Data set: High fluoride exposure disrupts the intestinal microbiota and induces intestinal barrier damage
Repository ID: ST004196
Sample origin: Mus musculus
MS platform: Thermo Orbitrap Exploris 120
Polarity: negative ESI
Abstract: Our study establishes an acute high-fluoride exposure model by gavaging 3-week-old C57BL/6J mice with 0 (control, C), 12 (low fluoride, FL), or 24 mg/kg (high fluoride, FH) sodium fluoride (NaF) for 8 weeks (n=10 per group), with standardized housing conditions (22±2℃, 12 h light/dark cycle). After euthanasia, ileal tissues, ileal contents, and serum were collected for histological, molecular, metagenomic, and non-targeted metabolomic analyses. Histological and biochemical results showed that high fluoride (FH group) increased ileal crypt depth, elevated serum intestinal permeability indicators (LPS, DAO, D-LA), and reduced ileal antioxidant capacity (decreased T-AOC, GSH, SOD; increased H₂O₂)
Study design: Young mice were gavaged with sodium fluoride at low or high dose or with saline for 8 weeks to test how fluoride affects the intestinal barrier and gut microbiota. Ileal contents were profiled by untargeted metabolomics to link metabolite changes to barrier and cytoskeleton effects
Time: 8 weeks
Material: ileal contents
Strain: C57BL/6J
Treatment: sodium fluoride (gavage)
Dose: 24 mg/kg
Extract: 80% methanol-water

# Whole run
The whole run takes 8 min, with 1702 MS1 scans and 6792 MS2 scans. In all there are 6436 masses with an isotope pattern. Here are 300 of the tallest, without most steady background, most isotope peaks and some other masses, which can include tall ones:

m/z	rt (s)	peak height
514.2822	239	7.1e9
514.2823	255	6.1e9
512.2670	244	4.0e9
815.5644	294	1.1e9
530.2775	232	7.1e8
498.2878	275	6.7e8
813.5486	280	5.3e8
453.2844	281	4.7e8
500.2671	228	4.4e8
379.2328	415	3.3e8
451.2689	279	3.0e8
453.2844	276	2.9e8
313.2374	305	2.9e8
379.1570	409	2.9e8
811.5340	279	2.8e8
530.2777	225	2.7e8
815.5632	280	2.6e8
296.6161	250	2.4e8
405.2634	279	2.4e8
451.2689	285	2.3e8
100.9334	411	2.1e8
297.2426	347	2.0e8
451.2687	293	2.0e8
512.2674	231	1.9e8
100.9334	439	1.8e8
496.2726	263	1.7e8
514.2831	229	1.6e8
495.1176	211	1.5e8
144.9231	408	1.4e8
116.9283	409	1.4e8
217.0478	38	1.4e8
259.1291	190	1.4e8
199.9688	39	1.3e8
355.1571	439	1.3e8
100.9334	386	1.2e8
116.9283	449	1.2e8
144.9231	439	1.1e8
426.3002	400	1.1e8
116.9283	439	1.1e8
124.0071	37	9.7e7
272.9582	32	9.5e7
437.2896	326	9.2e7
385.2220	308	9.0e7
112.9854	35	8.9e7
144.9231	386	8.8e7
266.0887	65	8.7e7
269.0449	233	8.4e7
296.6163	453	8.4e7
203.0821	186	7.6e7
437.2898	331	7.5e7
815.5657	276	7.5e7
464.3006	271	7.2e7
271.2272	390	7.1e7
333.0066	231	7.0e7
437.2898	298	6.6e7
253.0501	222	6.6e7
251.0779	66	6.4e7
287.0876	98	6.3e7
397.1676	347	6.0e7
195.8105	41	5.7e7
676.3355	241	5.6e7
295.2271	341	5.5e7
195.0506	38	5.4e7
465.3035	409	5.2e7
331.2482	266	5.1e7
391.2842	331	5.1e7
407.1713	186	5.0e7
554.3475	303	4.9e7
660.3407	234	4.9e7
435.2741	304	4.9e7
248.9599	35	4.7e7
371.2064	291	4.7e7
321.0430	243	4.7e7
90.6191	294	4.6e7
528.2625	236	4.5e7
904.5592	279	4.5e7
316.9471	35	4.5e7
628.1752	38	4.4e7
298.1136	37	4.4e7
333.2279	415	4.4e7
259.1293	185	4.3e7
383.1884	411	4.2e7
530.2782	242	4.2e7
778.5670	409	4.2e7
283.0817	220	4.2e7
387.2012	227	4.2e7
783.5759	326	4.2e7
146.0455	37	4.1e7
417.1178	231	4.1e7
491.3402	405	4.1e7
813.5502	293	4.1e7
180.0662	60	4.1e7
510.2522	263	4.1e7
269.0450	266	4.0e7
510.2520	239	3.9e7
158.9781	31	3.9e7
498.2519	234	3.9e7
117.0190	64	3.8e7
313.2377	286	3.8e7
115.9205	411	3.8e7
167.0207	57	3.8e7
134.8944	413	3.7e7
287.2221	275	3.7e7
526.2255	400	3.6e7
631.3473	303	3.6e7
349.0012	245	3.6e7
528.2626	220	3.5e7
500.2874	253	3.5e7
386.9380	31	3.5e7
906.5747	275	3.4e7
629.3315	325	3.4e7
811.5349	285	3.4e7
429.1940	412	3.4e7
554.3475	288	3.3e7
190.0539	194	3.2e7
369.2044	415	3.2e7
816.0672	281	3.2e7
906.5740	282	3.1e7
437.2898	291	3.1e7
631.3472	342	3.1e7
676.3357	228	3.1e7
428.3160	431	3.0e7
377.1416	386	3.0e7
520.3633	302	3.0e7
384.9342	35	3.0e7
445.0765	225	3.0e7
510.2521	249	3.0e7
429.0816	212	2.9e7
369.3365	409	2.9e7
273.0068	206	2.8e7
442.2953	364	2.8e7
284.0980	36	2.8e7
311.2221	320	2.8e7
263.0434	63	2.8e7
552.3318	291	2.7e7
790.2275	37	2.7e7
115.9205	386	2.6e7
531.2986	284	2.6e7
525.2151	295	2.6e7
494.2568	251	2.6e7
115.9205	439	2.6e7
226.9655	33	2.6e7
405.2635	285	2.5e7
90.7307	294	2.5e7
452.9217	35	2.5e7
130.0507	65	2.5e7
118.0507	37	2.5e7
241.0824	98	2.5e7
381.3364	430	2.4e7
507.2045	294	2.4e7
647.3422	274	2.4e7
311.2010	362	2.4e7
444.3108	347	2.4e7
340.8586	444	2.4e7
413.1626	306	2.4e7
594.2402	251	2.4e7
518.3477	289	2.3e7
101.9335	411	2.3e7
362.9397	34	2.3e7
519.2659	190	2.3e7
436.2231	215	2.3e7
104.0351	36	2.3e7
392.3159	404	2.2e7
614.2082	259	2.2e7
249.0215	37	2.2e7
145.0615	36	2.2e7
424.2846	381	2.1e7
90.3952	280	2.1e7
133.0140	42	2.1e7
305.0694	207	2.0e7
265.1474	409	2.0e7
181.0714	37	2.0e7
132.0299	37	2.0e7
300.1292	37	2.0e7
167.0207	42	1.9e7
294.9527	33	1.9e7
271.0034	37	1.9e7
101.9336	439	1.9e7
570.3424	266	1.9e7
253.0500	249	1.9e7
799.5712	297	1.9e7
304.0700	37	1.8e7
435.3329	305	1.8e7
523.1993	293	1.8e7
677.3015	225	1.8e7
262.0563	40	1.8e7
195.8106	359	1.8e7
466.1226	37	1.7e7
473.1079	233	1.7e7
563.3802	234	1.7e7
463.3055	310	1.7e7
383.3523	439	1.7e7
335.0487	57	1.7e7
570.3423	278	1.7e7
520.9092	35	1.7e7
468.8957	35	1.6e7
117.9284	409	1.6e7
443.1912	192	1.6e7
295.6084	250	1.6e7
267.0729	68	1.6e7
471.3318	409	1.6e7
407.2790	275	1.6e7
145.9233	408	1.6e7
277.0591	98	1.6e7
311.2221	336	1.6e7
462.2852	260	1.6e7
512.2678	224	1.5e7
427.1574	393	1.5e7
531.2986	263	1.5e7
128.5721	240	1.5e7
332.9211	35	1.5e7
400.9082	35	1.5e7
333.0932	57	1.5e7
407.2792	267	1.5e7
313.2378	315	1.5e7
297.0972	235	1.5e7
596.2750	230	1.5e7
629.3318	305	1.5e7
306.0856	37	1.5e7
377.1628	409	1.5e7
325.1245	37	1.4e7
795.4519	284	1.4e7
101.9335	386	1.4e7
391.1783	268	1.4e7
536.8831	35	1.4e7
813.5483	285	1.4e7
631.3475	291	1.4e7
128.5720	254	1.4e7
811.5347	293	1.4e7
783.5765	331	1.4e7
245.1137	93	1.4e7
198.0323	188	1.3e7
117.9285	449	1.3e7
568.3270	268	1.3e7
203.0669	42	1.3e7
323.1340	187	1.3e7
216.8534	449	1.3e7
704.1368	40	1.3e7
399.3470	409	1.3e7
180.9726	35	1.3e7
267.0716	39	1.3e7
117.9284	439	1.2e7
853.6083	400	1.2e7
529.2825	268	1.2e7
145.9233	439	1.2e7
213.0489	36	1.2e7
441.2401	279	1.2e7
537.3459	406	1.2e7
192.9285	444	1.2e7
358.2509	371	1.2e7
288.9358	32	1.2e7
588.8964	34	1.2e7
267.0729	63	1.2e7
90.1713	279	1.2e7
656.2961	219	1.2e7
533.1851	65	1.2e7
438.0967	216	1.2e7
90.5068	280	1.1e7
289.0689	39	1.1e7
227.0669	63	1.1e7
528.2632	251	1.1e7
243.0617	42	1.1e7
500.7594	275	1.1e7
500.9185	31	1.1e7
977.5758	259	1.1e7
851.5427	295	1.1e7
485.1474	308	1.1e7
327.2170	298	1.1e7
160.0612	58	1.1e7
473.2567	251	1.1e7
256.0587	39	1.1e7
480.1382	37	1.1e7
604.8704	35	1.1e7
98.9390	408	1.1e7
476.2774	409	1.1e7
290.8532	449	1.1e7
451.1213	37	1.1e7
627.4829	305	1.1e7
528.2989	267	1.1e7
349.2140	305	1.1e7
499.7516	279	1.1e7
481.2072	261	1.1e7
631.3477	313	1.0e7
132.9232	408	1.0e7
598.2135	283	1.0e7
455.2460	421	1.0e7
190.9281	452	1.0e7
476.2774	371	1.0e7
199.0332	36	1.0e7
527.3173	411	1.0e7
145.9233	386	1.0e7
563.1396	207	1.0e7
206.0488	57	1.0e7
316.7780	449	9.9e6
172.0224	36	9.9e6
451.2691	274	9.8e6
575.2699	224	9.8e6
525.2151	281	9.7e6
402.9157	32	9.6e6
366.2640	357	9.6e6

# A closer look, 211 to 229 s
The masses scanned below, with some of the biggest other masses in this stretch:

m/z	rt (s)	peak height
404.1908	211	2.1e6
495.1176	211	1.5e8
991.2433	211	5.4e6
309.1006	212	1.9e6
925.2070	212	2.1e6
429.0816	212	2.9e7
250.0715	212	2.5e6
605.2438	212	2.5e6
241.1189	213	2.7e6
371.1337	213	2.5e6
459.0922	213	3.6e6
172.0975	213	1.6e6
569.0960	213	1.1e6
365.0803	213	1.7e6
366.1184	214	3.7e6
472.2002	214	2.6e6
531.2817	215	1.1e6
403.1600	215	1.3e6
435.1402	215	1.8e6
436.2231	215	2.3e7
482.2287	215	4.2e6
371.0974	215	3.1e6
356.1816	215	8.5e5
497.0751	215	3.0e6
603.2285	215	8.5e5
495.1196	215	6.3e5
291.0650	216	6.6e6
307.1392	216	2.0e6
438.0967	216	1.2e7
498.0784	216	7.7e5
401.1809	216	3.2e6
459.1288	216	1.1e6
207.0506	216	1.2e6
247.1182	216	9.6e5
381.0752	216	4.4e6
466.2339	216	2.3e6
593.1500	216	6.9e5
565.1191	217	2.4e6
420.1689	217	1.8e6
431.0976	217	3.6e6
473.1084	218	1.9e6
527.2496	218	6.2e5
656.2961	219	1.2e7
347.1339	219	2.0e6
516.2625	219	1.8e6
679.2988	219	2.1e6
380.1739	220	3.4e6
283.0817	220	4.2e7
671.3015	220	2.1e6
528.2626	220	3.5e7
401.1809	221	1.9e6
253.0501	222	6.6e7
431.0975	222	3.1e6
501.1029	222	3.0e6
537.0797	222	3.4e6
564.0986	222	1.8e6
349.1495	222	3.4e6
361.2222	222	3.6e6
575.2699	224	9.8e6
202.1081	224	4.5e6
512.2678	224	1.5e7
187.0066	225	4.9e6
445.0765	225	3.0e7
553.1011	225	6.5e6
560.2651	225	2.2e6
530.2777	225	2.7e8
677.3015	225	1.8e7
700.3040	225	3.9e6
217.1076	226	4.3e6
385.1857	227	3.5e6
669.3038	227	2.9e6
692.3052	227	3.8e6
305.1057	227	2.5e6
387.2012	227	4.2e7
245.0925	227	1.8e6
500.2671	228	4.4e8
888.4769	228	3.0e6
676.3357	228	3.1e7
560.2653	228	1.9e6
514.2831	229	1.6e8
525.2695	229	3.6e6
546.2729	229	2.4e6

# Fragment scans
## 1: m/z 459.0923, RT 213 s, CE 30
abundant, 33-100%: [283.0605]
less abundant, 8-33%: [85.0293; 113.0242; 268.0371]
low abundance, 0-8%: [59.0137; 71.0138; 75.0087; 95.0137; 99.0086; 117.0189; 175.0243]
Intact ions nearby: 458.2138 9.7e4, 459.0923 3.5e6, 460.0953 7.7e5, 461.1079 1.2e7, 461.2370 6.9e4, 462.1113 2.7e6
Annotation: Ion C22H19O11-, likely [M-H]- of C22H20O11; structure open. (p = 0.99). Likely class: Flavonoids.
Peak formulas, by exact mass: 283.0605 C16H11O5-; 268.0371 C15H8O5-•; 113.0242 C5H5O3-; 99.0086 C4H3O3-; 95.0137 C5H3O2-; 85.0293 C4H5O2-; 71.0138 C3H3O2-; 59.0137 C2H3O2-
Possible structures for C22H20O11 [M-H]- (probability): 20% Wogonoside, COc1c(OC2OC(C(=O)O)C(O)C(O)C2O)cc(O)c2c(=O)cc(-c3ccccc3)oc12; 9% Oroxyloside, COc1c(OC2OC(C(=O)O)C(O)C(O)C2O)cc2oc(-c3ccccc3)cc(=O)c2c1O; 4% COc1c(O)c(OC2OC(C(=O)O)C(O)C(O)C2O)cc2oc(-c3ccccc3)cc(=O)c12; 67% something else

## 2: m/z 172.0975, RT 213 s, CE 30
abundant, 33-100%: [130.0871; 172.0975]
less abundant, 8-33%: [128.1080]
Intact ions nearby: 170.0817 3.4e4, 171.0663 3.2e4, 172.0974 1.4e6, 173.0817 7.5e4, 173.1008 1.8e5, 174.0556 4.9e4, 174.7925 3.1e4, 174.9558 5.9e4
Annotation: The ion is C8H14NO3-. (p = 1.00). Likely class: Carboxylic acids and derivatives. May be an in-source fragment.
Peak formulas, by exact mass: 172.0975 precursor; 130.0871 C6H12NO2- (C2H2O lost); 128.1080 C7H14NO- (CO2 lost)

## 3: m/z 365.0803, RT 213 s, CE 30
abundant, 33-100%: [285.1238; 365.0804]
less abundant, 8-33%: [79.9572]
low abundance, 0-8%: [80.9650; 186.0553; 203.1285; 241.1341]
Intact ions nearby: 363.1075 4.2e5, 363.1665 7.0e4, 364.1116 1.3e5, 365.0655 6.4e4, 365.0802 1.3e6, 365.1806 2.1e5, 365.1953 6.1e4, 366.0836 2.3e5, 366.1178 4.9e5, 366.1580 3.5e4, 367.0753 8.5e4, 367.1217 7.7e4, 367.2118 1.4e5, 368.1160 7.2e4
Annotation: Ion C16H17N2O6S-, likely [M-H]- of C16H18N2O6S; structure open. (p = 0.95).
Peak formulas, by exact mass: 365.0804 precursor; 285.1238 C16H17N2O3- (SO3 lost); 80.9650 HO3S-

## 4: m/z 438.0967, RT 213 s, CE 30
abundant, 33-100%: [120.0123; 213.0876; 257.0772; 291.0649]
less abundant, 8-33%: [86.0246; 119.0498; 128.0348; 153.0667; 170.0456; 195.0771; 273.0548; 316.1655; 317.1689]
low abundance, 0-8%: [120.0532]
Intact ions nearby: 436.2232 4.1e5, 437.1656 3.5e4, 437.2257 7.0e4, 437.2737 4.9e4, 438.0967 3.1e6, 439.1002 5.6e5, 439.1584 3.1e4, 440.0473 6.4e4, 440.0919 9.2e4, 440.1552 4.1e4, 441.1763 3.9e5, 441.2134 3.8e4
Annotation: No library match. Candidate ion formulas, none certain: C18H20N3O8S- 0.89. If right, neutral C18H21N3O8S, [M-H]-. Assuming C18H20N3O8S-: peaks explained: 291.0649 C10H15N2O6S-, 273.0548 C10H13N2O5S-, 257.0772 C10H13N2O6-, 213.0876 C9H13N2O4-, 195.0771 C9H11N2O3-, 170.0456 C7H8NO4-, 153.0667 C7H9N2O2-, 128.0348 C5H6NO3-, 120.0123 C3H6NO2S-, 119.0498 C8H7O-, 86.0246 C3H4NO2-.

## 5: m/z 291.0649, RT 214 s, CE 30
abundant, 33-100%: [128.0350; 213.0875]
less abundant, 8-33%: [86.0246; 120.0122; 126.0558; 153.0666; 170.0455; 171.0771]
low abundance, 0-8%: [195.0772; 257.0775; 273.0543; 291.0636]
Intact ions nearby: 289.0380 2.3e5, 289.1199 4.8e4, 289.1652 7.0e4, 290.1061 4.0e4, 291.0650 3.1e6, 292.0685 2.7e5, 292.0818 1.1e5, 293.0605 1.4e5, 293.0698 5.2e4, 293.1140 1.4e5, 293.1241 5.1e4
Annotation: The ion is C10H15N2O6S-. (p = 1.00). Likely class: Carboxylic acids and derivatives.
Peak formulas, by exact mass: 291.0636 precursor; 273.0543 C10H13N2O5S- (H2O lost); 257.0775 C10H13N2O6- (H2S lost); 213.0875 C9H13N2O4- (CH2O2S lost); 195.0772 C9H11N2O3- (CH4O3S lost); 171.0771 C7H11N2O3-; 170.0455 C7H8NO4-; 153.0666 C7H9N2O2-; 128.0350 C5H6NO3-; 126.0558 C6H8NO2-; 120.0122 C3H6NO2S-; 86.0246 C3H4NO2-

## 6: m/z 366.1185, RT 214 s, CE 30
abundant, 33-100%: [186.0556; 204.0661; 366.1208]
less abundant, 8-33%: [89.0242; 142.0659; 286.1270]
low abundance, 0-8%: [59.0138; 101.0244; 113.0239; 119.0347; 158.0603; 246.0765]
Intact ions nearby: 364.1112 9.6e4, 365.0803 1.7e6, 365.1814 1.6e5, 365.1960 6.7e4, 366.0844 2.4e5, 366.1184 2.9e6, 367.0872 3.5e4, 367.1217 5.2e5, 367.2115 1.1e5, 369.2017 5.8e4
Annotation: Ion C17H20NO8-, likely [M-H]- of C17H21NO8; structure open. (p = 0.97). Likely class: Indoles and derivatives.
Peak formulas, by exact mass: 366.1208 precursor; 246.0765 C13H12NO4-; 204.0661 C11H10NO3-; 186.0556 C11H8NO2-; 142.0659 C10H8N-; 119.0347 C4H7O4-; 101.0244 C4H5O3-; 89.0242 C3H5O3-; 59.0138 C2H3O2-
Possible structures for C17H21NO8 [M-H]- (probability): 22% O=C(O)C(Cc1c[nH]c2ccccc12)OC1OC(CO)C(O)C(O)C1O (in silico); 5% O=C(OC1OC(CO)C(O)C(O)C1O)C(O)Cc1cc2ccccc2[nH]1; 73% something else

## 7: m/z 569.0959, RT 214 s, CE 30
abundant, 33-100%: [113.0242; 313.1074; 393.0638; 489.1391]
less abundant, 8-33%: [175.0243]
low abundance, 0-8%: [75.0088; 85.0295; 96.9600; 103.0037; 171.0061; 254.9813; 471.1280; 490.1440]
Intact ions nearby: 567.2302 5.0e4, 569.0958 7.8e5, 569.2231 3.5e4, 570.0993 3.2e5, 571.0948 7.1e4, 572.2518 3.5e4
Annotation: The ion is C24H25O14S-. (p = 0.99).
Peak formulas, by exact mass: 489.1391 C24H25O11- (SO3 lost); 393.0638 C18H17O8S-; 313.1074 C18H17O5-; 254.9813 C6H7O9S-; 175.0243 C6H7O6-; 113.0242 C5H5O3-; 103.0037 C3H3O4-; 85.0295 C4H5O2-

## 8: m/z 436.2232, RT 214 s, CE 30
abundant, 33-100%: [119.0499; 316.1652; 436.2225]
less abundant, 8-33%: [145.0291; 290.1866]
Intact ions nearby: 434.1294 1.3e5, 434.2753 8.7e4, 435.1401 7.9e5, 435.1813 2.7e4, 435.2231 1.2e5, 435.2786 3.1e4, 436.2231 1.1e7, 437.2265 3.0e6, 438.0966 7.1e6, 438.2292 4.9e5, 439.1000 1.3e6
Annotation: C25H31N3O4, [M-H]-: Dicoumaroyl Spermidine or an isomer (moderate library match). C(=CC(=O)NCCCNCCCCNC(=O)C=Cc1ccc(O)cc1)c1ccc(O)cc1.
Peak formulas, by exact mass: 436.2225 precursor; 316.1652 C17H22N3O3-; 290.1866 C16H24N3O2-; 145.0291 C9H5O2-; 119.0499 C8H7O-

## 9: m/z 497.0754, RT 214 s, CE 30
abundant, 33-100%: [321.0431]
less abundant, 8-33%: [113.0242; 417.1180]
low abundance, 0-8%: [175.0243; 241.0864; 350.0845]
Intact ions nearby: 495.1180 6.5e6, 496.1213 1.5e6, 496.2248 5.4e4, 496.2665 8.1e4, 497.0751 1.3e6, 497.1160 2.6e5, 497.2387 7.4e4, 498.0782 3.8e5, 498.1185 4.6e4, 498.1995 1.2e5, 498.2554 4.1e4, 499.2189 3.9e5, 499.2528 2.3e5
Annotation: Ion C21H21O12S-, likely [M-H]- of C21H22O12S; structure open. (p = 0.89).
Peak formulas, by exact mass: 417.1180 C21H21O9- (SO3 lost); 321.0431 C15H13O6S-; 241.0864 C15H13O3-; 175.0243 C6H7O6-; 113.0242 C5H5O3-

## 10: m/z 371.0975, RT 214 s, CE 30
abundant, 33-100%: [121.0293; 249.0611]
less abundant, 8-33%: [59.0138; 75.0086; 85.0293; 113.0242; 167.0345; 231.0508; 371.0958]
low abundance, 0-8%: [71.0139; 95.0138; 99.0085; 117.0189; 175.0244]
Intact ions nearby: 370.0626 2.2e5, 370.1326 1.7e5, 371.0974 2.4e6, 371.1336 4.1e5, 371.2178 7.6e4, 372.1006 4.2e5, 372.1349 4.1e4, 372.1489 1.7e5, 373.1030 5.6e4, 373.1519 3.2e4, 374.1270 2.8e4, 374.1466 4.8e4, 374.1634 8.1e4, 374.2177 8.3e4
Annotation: Level 2: 6-(3-benzoyloxy-2-hydroxypropoxy)-3,4,5-trihydroxyoxane-2-carboxylic acid | C16H20O10 | [M-H]- | O=C(OCC(O)COC1OC(C(=O)O)C(O)C(O)C1O)c1ccccc1 Isomers are not excluded.
Peak formulas, by exact mass: 371.0958 precursor; 249.0611 C9H13O8-; 231.0508 C9H11O7-; 175.0244 C6H7O6-; 121.0293 C7H5O2-; 117.0189 C4H5O4-; 113.0242 C5H5O3-; 99.0085 C4H3O3-; 95.0138 C5H3O2-; 85.0293 C4H5O2-; 75.0086 C2H3O3-; 71.0139 C3H3O2-; 59.0138 C2H3O2-

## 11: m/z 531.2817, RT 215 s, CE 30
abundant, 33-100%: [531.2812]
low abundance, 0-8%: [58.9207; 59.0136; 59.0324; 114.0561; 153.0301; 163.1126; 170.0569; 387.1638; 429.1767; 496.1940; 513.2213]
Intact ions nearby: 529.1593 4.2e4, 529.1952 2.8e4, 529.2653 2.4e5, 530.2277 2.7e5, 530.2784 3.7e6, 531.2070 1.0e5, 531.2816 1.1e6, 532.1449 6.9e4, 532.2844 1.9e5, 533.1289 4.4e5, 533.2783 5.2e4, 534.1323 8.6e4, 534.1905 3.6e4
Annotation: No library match. Formula: undetermined.

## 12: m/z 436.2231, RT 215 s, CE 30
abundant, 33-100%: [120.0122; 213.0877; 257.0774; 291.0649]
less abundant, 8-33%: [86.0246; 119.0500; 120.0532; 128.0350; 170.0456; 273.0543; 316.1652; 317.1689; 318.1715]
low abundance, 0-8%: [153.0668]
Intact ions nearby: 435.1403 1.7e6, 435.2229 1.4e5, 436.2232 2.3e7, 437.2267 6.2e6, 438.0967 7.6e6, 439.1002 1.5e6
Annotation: [M-H]- of C25H31N3O4; probably Dicoumaroyl Spermidine, O=C(C=Cc1ccc(O)cc1)NCCCCNCCCNC(=O)C=Cc1ccc(O)cc1 or a near isomer. Another ion of the same compound would help confirm this. (p = 0.71).
Peak formulas, by exact mass: 316.1652 C17H22N3O3-; 291.0649 C18H11O4-; 213.0877 C9H13N2O4-; 170.0456 C7H8NO4-; 153.0668 C7H9N2O2-; 128.0350 C5H6NO3-; 119.0500 C8H7O-; 86.0246 C3H4NO2-

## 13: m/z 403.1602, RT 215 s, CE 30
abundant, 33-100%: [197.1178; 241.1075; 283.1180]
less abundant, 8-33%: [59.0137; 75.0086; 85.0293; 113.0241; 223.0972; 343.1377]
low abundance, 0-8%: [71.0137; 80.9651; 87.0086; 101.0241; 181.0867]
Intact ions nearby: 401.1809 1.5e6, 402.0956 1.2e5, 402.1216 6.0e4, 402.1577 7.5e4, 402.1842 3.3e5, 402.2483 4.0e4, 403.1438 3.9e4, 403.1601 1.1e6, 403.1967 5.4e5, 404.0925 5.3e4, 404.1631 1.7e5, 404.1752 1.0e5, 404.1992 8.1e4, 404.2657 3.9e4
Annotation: The ion is C18H27O10-. (p = 1.00).
Peak formulas, by exact mass: 283.1180 C14H19O6-; 241.1075 C12H17O5-; 223.0972 C12H15O4-; 197.1178 C11H17O3-; 181.0867 C10H13O3-; 113.0241 C5H5O3-; 101.0241 C4H5O3-; 87.0086 C3H3O3-; 85.0293 C4H5O2-; 75.0086 C2H3O3-; 71.0137 C3H3O2-; 59.0137 C2H3O2-

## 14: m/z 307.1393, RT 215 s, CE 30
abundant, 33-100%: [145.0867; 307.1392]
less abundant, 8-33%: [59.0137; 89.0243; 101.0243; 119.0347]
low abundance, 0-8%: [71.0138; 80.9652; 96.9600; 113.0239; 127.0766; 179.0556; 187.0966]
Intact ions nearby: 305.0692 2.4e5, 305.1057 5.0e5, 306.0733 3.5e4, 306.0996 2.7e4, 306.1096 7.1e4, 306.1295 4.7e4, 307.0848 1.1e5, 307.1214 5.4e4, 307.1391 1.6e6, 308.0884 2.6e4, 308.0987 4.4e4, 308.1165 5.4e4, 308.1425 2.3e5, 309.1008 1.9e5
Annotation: The ion is C13H23O8-. (p = 1.00).
Peak formulas, by exact mass: 307.1392 precursor; 187.0966 C9H15O4-; 179.0556 C6H11O6-; 145.0867 C7H13O3-; 127.0766 C7H11O2-; 119.0347 C4H7O4-; 113.0239 C5H5O3-; 101.0243 C4H5O3-; 89.0243 C3H5O3-; 71.0138 C3H3O2-; 59.0137 C2H3O2-

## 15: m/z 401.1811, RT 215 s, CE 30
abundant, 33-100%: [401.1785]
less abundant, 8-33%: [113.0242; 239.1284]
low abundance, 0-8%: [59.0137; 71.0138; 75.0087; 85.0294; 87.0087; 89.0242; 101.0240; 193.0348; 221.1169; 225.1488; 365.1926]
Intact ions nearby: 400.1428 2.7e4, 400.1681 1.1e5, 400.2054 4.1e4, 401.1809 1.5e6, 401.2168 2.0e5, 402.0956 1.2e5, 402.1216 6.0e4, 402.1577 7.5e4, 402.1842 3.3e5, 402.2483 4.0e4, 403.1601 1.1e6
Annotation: Ion C19H29O9-, likely [M-H]- of C19H30O9; structure open. (p = 0.92).
Peak formulas, by exact mass: 401.1785 precursor; 239.1284 C13H19O4-; 225.1488 C13H21O3-; 221.1169 C13H17O3-; 193.0348 C6H9O7-; 113.0242 C5H5O3-; 101.0240 C4H5O3-; 89.0242 C3H5O3-; 87.0087 C3H3O3-; 85.0294 C4H5O2-; 75.0087 C2H3O3-; 71.0138 C3H3O2-; 59.0137 C2H3O2-

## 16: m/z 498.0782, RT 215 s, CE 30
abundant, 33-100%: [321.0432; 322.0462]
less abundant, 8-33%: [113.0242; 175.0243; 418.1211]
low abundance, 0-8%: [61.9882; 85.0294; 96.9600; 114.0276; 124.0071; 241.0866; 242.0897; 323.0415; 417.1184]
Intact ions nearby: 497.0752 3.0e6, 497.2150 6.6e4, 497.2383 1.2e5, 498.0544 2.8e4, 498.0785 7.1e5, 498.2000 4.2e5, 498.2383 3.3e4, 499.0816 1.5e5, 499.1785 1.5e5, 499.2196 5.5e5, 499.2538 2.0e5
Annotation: Best ion formula, uncertain: C21H21O12S-. The selected precursor is its M+1 isotope peak.

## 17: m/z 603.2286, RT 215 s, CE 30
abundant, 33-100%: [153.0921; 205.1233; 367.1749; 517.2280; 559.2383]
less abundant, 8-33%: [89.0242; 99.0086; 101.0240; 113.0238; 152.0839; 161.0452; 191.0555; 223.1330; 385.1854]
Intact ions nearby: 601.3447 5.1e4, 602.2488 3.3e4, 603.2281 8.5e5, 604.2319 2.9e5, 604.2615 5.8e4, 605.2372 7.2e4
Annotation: The ion is C27H39O15-. (p = 1.00). Likely class: Fatty Acyls.
Peak formulas, by exact mass: 559.2383 C26H39O13- (CO2 lost); 517.2280 C24H37O12- (C3H2O3 lost); 385.1854 C19H29O8-; 367.1749 C19H27O7-; 223.1330 C13H19O3-; 205.1233 C13H17O2-; 191.0555 C7H11O6-; 161.0452 C6H9O5-; 153.0921 C9H13O2-; 152.0839 C9H12O2-•; 113.0238 C5H5O3-; 101.0240 C4H5O3-; 99.0086 C4H3O3-; 89.0242 C3H5O3-

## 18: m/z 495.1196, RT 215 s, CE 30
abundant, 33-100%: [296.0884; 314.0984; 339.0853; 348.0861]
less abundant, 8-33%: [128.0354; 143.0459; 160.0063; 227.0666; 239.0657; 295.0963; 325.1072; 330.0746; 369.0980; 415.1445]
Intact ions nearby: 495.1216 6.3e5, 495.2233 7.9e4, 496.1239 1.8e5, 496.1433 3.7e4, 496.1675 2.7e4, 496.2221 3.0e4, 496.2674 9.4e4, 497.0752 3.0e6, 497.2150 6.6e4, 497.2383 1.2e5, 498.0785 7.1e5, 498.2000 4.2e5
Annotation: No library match. Formula: undetermined.

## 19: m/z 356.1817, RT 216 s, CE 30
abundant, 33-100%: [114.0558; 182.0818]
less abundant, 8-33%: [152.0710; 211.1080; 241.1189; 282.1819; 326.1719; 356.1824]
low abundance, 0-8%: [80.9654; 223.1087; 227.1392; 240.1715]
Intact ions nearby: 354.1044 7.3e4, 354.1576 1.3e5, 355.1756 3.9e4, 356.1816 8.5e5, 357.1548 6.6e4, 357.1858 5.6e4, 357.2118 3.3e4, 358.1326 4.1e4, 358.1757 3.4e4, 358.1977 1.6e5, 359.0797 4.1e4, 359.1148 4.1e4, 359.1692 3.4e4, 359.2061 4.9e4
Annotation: Ion C16H26N3O6-, likely [M-H]- of C16H27N3O6; structure open. (p = 0.97).
Peak formulas, by exact mass: 356.1824 precursor; 326.1719 C15H24N3O5- (CH2O lost); 282.1819 C14H24N3O3- (C2H2O3 lost); 241.1189 C11H17N2O4-; 240.1715 C12H22N3O2-; 227.1392 C11H19N2O3-; 211.1080 C10H15N2O3-; 182.0818 C9H12NO3-; 152.0710 C8H10NO2-; 114.0558 C5H8NO2-

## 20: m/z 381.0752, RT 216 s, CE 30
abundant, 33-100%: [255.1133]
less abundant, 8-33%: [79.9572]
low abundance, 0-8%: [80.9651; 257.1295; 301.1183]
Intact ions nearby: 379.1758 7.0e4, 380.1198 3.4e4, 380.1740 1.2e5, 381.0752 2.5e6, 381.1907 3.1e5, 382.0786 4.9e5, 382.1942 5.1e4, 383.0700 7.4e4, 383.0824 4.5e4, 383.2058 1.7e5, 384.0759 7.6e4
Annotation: Best formula C16H18N2O7S as [M-H]-; not identified further.
Peak formulas, by exact mass: 301.1183 C16H17N2O4- (SO3 lost); 257.1295 C15H17N2O2-; 255.1133 C15H15N2O2-; 80.9651 HO3S-

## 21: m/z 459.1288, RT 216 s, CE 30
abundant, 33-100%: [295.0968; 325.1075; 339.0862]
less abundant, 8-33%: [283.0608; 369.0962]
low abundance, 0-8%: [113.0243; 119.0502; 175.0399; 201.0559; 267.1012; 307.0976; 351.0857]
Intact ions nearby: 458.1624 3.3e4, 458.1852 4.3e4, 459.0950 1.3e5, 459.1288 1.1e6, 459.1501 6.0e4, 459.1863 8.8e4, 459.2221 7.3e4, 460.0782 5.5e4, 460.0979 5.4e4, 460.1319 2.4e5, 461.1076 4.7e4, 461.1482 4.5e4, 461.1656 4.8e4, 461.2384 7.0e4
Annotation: Ion C23H23O10-, likely [M-H]- of C23H24O10; structure open. (p = 0.94).
Peak formulas, by exact mass: 369.0962 C20H17O7- (C3H6O3 lost); 339.0862 C19H15O6-; 325.1075 C19H17O5-; 307.0976 C19H15O4-; 295.0968 C18H15O4-; 283.0608 C16H11O5-; 267.1012 C17H15O3-; 175.0399 C10H7O3-; 119.0502 C8H7O-; 113.0243 C5H5O3-

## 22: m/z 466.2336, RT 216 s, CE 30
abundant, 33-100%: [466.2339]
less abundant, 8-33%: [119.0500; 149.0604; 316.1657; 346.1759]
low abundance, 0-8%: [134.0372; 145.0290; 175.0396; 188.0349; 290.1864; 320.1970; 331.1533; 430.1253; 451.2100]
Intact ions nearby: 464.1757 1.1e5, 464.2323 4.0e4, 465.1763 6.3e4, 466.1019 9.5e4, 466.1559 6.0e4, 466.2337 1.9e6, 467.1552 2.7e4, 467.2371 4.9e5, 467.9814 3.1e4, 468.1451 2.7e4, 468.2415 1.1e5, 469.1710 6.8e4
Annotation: [M-H]- of C26H33N3O5; a weak lead is COc1cc(C=CC(=O)NCCCNCCCCNC(=O)C=Cc2ccc(O)cc2)ccc1O or something close to it. (p = 0.52).
Peak formulas, by exact mass: 466.2339 precursor; 451.2100 C25H29N3O5-•; 346.1759 C18H24N3O4-; 320.1970 C17H26N3O3-; 316.1657 C17H22N3O3-; 290.1864 C16H24N3O2-; 188.0349 C10H6NO3-; 175.0396 C10H7O3-; 149.0604 C9H9O2-; 145.0290 C9H5O2-; 119.0500 C8H7O-
Possible structures for C26H33N3O5 [M-H]- (probability): 6% COc1cc(C=CC(=O)NCCCNCCCCNC(=O)C=Cc2ccc(O)cc2)ccc1O; 5% COc1cc(C=CC(=O)NCCCCNCCCNC(=O)C=Cc2ccc(O)cc2)ccc1O; 89% something else

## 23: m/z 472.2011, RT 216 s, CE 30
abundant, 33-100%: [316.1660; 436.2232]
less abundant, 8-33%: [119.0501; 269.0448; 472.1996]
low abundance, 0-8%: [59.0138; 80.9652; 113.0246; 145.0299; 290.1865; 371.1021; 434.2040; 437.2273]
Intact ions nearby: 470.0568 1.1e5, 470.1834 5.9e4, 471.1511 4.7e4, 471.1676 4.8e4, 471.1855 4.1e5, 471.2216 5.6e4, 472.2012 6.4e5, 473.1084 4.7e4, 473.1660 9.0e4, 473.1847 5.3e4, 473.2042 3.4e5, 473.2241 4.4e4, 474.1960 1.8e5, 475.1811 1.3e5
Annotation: Comes out with scan 12, and together they fit one molecule, C25H31N3O4, as [M-H]- there and [M+Cl]- here. [M+Cl]- of C25H31N3O4; best candidate, uncertain: Dicoumaroyl Spermidine, O=C(C=Cc1ccc(O)cc1)NCCCCNCCCNC(=O)C=Cc1ccc(O)cc1. (p = 0.67).
Peak formulas, by exact mass: 472.1996 precursor; 436.2232 C25H30N3O4- (HCl lost); 316.1660 C17H22N3O3-; 290.1865 C16H24N3O2-; 269.0448 C12H12ClNO4-•; 145.0299 C9H5O2-; 119.0501 C8H7O-; 113.0246 C5H5O3-; 59.0138 C2H3O2-
Possible structures for C25H31N3O4 [M+Cl]- (probability): 67% Dicoumaroyl Spermidine, O=C(C=Cc1ccc(O)cc1)NCCCCNCCCNC(=O)C=Cc1ccc(O)cc1; 7% NCCCNCCCCN(C(=O)C=Cc1ccc(O)cc1)C(=O)C=Cc1ccc(O)cc1; 3% NCCCCNCCCN(C(=O)C=Cc1ccc(O)cc1)C(=O)C=Cc1ccc(O)cc1; 23% something else

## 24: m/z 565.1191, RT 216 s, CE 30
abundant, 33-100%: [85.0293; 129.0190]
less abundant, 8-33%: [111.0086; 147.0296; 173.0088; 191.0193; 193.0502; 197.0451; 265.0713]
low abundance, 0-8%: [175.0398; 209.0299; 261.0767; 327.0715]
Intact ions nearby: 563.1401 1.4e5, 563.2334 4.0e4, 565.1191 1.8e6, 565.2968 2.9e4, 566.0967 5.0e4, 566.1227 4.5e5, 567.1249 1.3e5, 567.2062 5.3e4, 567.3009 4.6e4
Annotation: Ion C25H25O15-, likely [M-H]- of C25H26O15; structure open. (p = 1.00). Likely class: Organooxygen compounds.
Peak formulas, by exact mass: 327.0715 C14H15O9-; 265.0713 C13H13O6-; 209.0299 C6H9O8-; 197.0451 C9H9O5-; 193.0502 C10H9O4-; 191.0193 C6H7O7-; 173.0088 C6H5O6-; 147.0296 C5H7O5-; 129.0190 C5H5O4-; 111.0086 C5H3O3-; 85.0293 C4H5O2-
Possible structures for C25H26O15 [M-H]- (probability): 9% COc1cc(C=CC(=O)OC(C(=O)O)C(O)C(O)C(OC(=O)c2cc(OC)c(O)c(OC)c2)C(=O)O)ccc1O (in silico); 4% COc1cc(C=CC(=O)OC(C(O)C(=O)O)C(O)C(OC(=O)c2cc(OC)c(O)c(OC)c2)C(=O)O)ccc1O (in silico); 3% COc1cc(C=CC(=O)OC(C(OC(=O)c2cc(OC)c(O)c(OC)c2)C(=O)O)C(O)C(O)C(=O)O)ccc1O (in silico); 84% something else

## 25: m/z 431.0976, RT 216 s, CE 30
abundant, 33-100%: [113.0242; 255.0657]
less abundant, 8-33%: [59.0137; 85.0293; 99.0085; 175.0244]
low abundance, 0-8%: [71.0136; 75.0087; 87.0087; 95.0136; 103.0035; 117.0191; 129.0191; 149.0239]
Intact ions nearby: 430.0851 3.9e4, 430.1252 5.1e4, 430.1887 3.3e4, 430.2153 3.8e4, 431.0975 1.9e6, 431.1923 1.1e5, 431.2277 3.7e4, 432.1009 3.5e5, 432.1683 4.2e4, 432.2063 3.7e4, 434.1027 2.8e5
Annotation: Ion C21H19O10-, likely [M-H]- of C21H20O10; structure open. (p = 0.99).
Peak formulas, by exact mass: 255.0657 C15H11O4-; 175.0244 C6H7O6-; 149.0239 C8H5O3-; 117.0191 C4H5O4-; 113.0242 C5H5O3-; 103.0035 C3H3O4-; 99.0085 C4H3O3-; 95.0136 C5H3O2-; 85.0293 C4H5O2-; 75.0087 C2H3O3-; 71.0136 C3H3O2-; 59.0137 C2H3O2-

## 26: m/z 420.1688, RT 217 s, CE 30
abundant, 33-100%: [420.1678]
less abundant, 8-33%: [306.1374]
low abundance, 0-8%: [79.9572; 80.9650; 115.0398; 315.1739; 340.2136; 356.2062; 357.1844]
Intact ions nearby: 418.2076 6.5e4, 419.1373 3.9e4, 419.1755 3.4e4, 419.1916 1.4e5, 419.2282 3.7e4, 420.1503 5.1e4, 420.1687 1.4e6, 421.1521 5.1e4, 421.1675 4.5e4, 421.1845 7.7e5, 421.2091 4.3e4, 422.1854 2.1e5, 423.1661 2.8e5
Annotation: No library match. Candidate ion formulas, none certain: C18H30NO8S- 0.43.

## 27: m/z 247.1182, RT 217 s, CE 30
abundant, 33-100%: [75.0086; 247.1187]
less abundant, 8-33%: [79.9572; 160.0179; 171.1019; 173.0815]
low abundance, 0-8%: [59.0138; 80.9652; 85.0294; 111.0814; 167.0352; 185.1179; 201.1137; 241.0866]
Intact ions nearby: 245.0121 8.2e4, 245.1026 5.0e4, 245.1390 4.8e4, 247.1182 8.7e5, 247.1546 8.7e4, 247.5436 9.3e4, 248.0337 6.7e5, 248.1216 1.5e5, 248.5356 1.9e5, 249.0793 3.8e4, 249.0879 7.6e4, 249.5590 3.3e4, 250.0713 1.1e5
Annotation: The ion is C11H19O6-. (p = 1.00). Likely class: Hydroxy acids and derivatives.
Peak formulas, by exact mass: 247.1187 precursor; 201.1137 C10H17O4- (CH2O2 lost); 185.1179 C10H17O3- (CH2O3 lost); 173.0815 C8H13O4- (C3H6O2 lost); 171.1019 C9H15O3- (C2H4O3 lost); 167.0352 C8H7O4-; 111.0814 C7H11O-; 85.0294 C4H5O2-; 75.0086 C2H3O3-; 59.0138 C2H3O2-

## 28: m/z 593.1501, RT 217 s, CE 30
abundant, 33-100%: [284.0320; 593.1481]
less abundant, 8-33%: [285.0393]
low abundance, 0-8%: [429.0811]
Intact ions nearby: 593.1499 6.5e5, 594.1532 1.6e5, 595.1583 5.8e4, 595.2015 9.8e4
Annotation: Ion C27H29O15-, likely [M-H]- of C27H30O15; structure open. (p = 0.99). Likely class: Flavonoids.
Peak formulas, by exact mass: 593.1481 precursor; 285.0393 C15H9O6-; 284.0320 C15H8O6-•
Possible structures for C27H30O15 [M-H]- (probability): 12% Kaempferol-7-O-neohesperidoside, CC1OC(OC2C(Oc3c(-c4ccc(O)cc4)oc4cc(O)cc(O)c4c3=O)OC(CO)C(O)C2O)C(O)C(O)C1O; 4% Veronicastroside, CC1OC(OC2C(Oc3cc(O)c4c(=O)cc(-c5ccc(O)c(O)c5)oc4c3)OC(CO)C(O)C2O)C(O)C(O)C1O; 84% something else

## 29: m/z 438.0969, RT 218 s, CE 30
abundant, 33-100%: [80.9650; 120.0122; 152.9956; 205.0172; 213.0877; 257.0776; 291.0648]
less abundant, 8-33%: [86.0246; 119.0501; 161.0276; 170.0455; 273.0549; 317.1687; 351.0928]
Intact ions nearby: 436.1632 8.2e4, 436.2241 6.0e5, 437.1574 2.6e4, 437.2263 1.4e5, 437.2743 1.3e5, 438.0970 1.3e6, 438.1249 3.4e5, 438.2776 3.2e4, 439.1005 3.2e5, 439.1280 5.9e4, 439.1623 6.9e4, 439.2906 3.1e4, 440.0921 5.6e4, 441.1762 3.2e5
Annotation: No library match. Candidate ion formulas, none certain: C18H20N3O8S- 0.77. If right, neutral C18H21N3O8S, [M-H]-. Assuming C18H20N3O8S-: assigned product ions: 291.0648 C10H15N2O6S-, 273.0549 C10H13N2O5S-, 257.0776 C10H13N2O6-, 213.0877 C9H13N2O4-, 205.0172 C7H9O5S-, 170.0455 C7H8NO4-, 161.0276 C6H9O3S-, 120.0122 C3H6NO2S-, 119.0501 C8H7O-, 86.0246 C3H4NO2-, 80.9650 HO3S-.

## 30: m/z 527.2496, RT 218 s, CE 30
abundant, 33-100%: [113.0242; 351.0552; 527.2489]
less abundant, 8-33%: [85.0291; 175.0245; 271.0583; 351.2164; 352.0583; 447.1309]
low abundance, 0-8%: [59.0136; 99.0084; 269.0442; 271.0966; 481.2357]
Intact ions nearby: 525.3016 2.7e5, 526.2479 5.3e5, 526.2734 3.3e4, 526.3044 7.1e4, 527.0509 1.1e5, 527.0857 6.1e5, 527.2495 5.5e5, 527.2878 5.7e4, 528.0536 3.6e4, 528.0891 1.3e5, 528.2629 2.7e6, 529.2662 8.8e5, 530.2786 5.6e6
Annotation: Best ion formula, uncertain: C26H39O11-. Another ion of the same compound would help confirm this. The spectrum may be mixed.

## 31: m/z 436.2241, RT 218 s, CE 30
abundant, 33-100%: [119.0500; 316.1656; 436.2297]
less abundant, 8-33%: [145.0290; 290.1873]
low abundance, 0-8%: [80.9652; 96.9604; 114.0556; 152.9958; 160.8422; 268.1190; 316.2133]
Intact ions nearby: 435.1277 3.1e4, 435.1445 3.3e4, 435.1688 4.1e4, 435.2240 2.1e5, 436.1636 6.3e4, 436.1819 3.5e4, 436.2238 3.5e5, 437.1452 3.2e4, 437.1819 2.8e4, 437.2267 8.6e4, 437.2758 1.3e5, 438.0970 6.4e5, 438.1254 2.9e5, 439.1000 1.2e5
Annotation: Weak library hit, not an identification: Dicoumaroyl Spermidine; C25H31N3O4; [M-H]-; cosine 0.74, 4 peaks. Formula: undetermined.

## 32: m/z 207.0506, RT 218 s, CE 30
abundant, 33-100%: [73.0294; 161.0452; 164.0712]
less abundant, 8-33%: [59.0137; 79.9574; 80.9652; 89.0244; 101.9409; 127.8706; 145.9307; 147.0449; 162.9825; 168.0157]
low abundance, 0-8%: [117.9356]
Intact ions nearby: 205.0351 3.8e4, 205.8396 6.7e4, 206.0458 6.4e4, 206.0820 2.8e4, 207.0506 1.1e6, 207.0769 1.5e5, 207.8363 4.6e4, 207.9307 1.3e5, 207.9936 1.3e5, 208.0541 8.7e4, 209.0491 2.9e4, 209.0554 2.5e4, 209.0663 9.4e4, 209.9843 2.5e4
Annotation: The ion is C7H11O7-. Much of the strong signal is not assigned to this ion.

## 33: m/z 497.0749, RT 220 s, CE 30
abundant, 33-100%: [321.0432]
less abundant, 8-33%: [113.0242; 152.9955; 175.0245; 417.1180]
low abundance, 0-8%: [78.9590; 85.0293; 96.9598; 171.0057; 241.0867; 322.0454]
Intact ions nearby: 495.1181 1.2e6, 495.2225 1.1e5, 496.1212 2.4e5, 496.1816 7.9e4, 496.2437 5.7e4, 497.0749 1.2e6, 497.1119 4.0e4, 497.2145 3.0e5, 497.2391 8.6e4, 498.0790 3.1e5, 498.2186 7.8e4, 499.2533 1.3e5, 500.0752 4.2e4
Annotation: Ion C21H21O12S-, likely [M-H]- of C21H22O12S; structure open. (p = 0.89).
Peak formulas, by exact mass: 417.1180 C21H21O9- (SO3 lost); 321.0432 C15H13O6S-; 241.0867 C15H13O3-; 175.0245 C6H7O6-; 113.0242 C5H5O3-

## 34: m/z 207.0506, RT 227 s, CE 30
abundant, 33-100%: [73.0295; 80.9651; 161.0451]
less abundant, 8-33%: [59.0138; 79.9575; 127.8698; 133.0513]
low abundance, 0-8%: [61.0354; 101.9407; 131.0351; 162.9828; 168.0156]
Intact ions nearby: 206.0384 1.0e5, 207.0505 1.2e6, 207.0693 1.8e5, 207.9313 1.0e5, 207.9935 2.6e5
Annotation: The ion is C7H11O7-. (p = 0.99).
Peak formulas, by exact mass: 161.0451 C6H9O5- (CH2O2 lost); 133.0513 C5H9O4- (C2H2O3 lost); 131.0351 C5H7O4- (C2H4O3 lost); 73.0295 C3H5O2-; 59.0138 C2H3O2-

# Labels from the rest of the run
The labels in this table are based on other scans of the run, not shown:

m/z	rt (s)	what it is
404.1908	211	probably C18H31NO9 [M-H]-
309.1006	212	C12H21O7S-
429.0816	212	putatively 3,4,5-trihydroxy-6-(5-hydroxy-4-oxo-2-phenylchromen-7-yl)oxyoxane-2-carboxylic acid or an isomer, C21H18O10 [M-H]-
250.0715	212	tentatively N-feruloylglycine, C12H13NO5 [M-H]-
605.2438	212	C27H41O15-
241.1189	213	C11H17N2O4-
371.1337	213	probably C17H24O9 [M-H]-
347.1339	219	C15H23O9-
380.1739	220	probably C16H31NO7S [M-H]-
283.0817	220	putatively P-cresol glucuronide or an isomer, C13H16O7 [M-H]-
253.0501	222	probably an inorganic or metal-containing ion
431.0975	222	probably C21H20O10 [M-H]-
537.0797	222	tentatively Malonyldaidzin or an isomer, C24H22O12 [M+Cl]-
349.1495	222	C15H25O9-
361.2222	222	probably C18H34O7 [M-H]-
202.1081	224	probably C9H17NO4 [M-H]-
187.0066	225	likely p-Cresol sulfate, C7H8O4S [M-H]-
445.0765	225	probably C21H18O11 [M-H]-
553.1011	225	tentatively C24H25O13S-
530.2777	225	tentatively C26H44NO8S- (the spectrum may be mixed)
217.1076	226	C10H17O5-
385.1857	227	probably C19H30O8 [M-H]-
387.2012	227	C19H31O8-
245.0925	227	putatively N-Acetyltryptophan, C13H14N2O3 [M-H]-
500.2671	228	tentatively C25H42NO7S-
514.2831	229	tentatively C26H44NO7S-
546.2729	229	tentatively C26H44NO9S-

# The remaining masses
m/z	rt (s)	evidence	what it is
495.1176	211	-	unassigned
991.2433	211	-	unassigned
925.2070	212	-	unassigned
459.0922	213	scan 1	probably C22H20O11 [M-H]-
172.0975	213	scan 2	C8H14NO3-
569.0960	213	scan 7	C24H25O14S-
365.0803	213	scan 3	probably C16H18N2O6S [M-H]-
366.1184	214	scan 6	probably C17H21NO8 [M-H]-
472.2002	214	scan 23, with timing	probably [M+Cl]- of the molecule that gives 436.2231 (likely Dicoumaroyl Spermidine or an isomer)
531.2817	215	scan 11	unassigned
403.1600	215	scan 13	C18H27O10-
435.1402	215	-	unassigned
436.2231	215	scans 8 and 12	likely Dicoumaroyl Spermidine or an isomer, C25H31N3O4 [M-H]-
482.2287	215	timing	probably [M+HCOO]- of the molecule that gives 436.2231 (likely Dicoumaroyl Spermidine or an isomer)
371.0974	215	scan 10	putatively 6-(3-benzoyloxy-2-hydroxypropoxy)-3,4,5-trihydroxyoxane-2-carboxylic acid or an isomer, C16H20O10 [M-H]-
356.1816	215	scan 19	probably C16H27N3O6 [M-H]-
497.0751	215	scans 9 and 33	probably C21H22O12S [M-H]-
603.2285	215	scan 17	C27H39O15-
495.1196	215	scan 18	unassigned
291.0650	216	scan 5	C10H15N2O6S-
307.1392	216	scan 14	C13H23O8-
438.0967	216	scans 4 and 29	unassigned
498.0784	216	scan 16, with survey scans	probably an isotope peak of 497.0751
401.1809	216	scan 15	probably C19H30O9 [M-H]-
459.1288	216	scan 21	probably C23H24O10 [M-H]-
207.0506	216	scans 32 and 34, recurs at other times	probably C7H11O7- (the spectrum may be mixed) (perhaps background, or a peak's tail)
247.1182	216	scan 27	C11H19O6-
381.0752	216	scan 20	probably C16H18N2O7S [M-H]-
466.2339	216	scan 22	tentatively COc1cc(C=CC(=O)NCCCNCCCCNC(=O)C=Cc2ccc(O)cc2)ccc1O or an isomer, C26H33N3O5 [M-H]-
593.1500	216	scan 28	probably C27H30O15 [M-H]-
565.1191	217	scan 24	probably C25H26O15 [M-H]-
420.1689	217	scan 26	unassigned
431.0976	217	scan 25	probably C21H20O10 [M-H]-
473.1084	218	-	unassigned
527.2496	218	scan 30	tentatively C26H39O11- (the spectrum may be mixed)
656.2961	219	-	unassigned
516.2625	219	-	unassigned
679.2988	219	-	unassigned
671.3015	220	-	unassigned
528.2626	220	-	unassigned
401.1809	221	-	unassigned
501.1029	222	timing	probably [M-H]- of the molecule that gives 537.0797 (tentatively Malonyldaidzin or an isomer)
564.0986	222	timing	probably [M+NO3]- of the molecule that gives 537.0797 (tentatively Malonyldaidzin or an isomer)
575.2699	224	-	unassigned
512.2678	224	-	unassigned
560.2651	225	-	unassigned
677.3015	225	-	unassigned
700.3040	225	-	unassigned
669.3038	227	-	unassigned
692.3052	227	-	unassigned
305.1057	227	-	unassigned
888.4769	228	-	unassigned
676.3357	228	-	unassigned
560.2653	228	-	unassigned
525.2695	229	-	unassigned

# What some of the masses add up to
- At 215 s, 3 masses probably come from one molecule, likely Dicoumaroyl Spermidine or an isomer (C25H31N3O4): 436.2231 [M-H]-, 482.2287 [M+HCOO]- and 472.2002 [M+Cl]-.
- At 222 s, 3 masses probably come from one molecule, tentatively Malonyldaidzin or an isomer (C24H22O12): 537.0797 [M+Cl]-, 501.1029 [M-H]- and 564.0986 [M+NO3]-.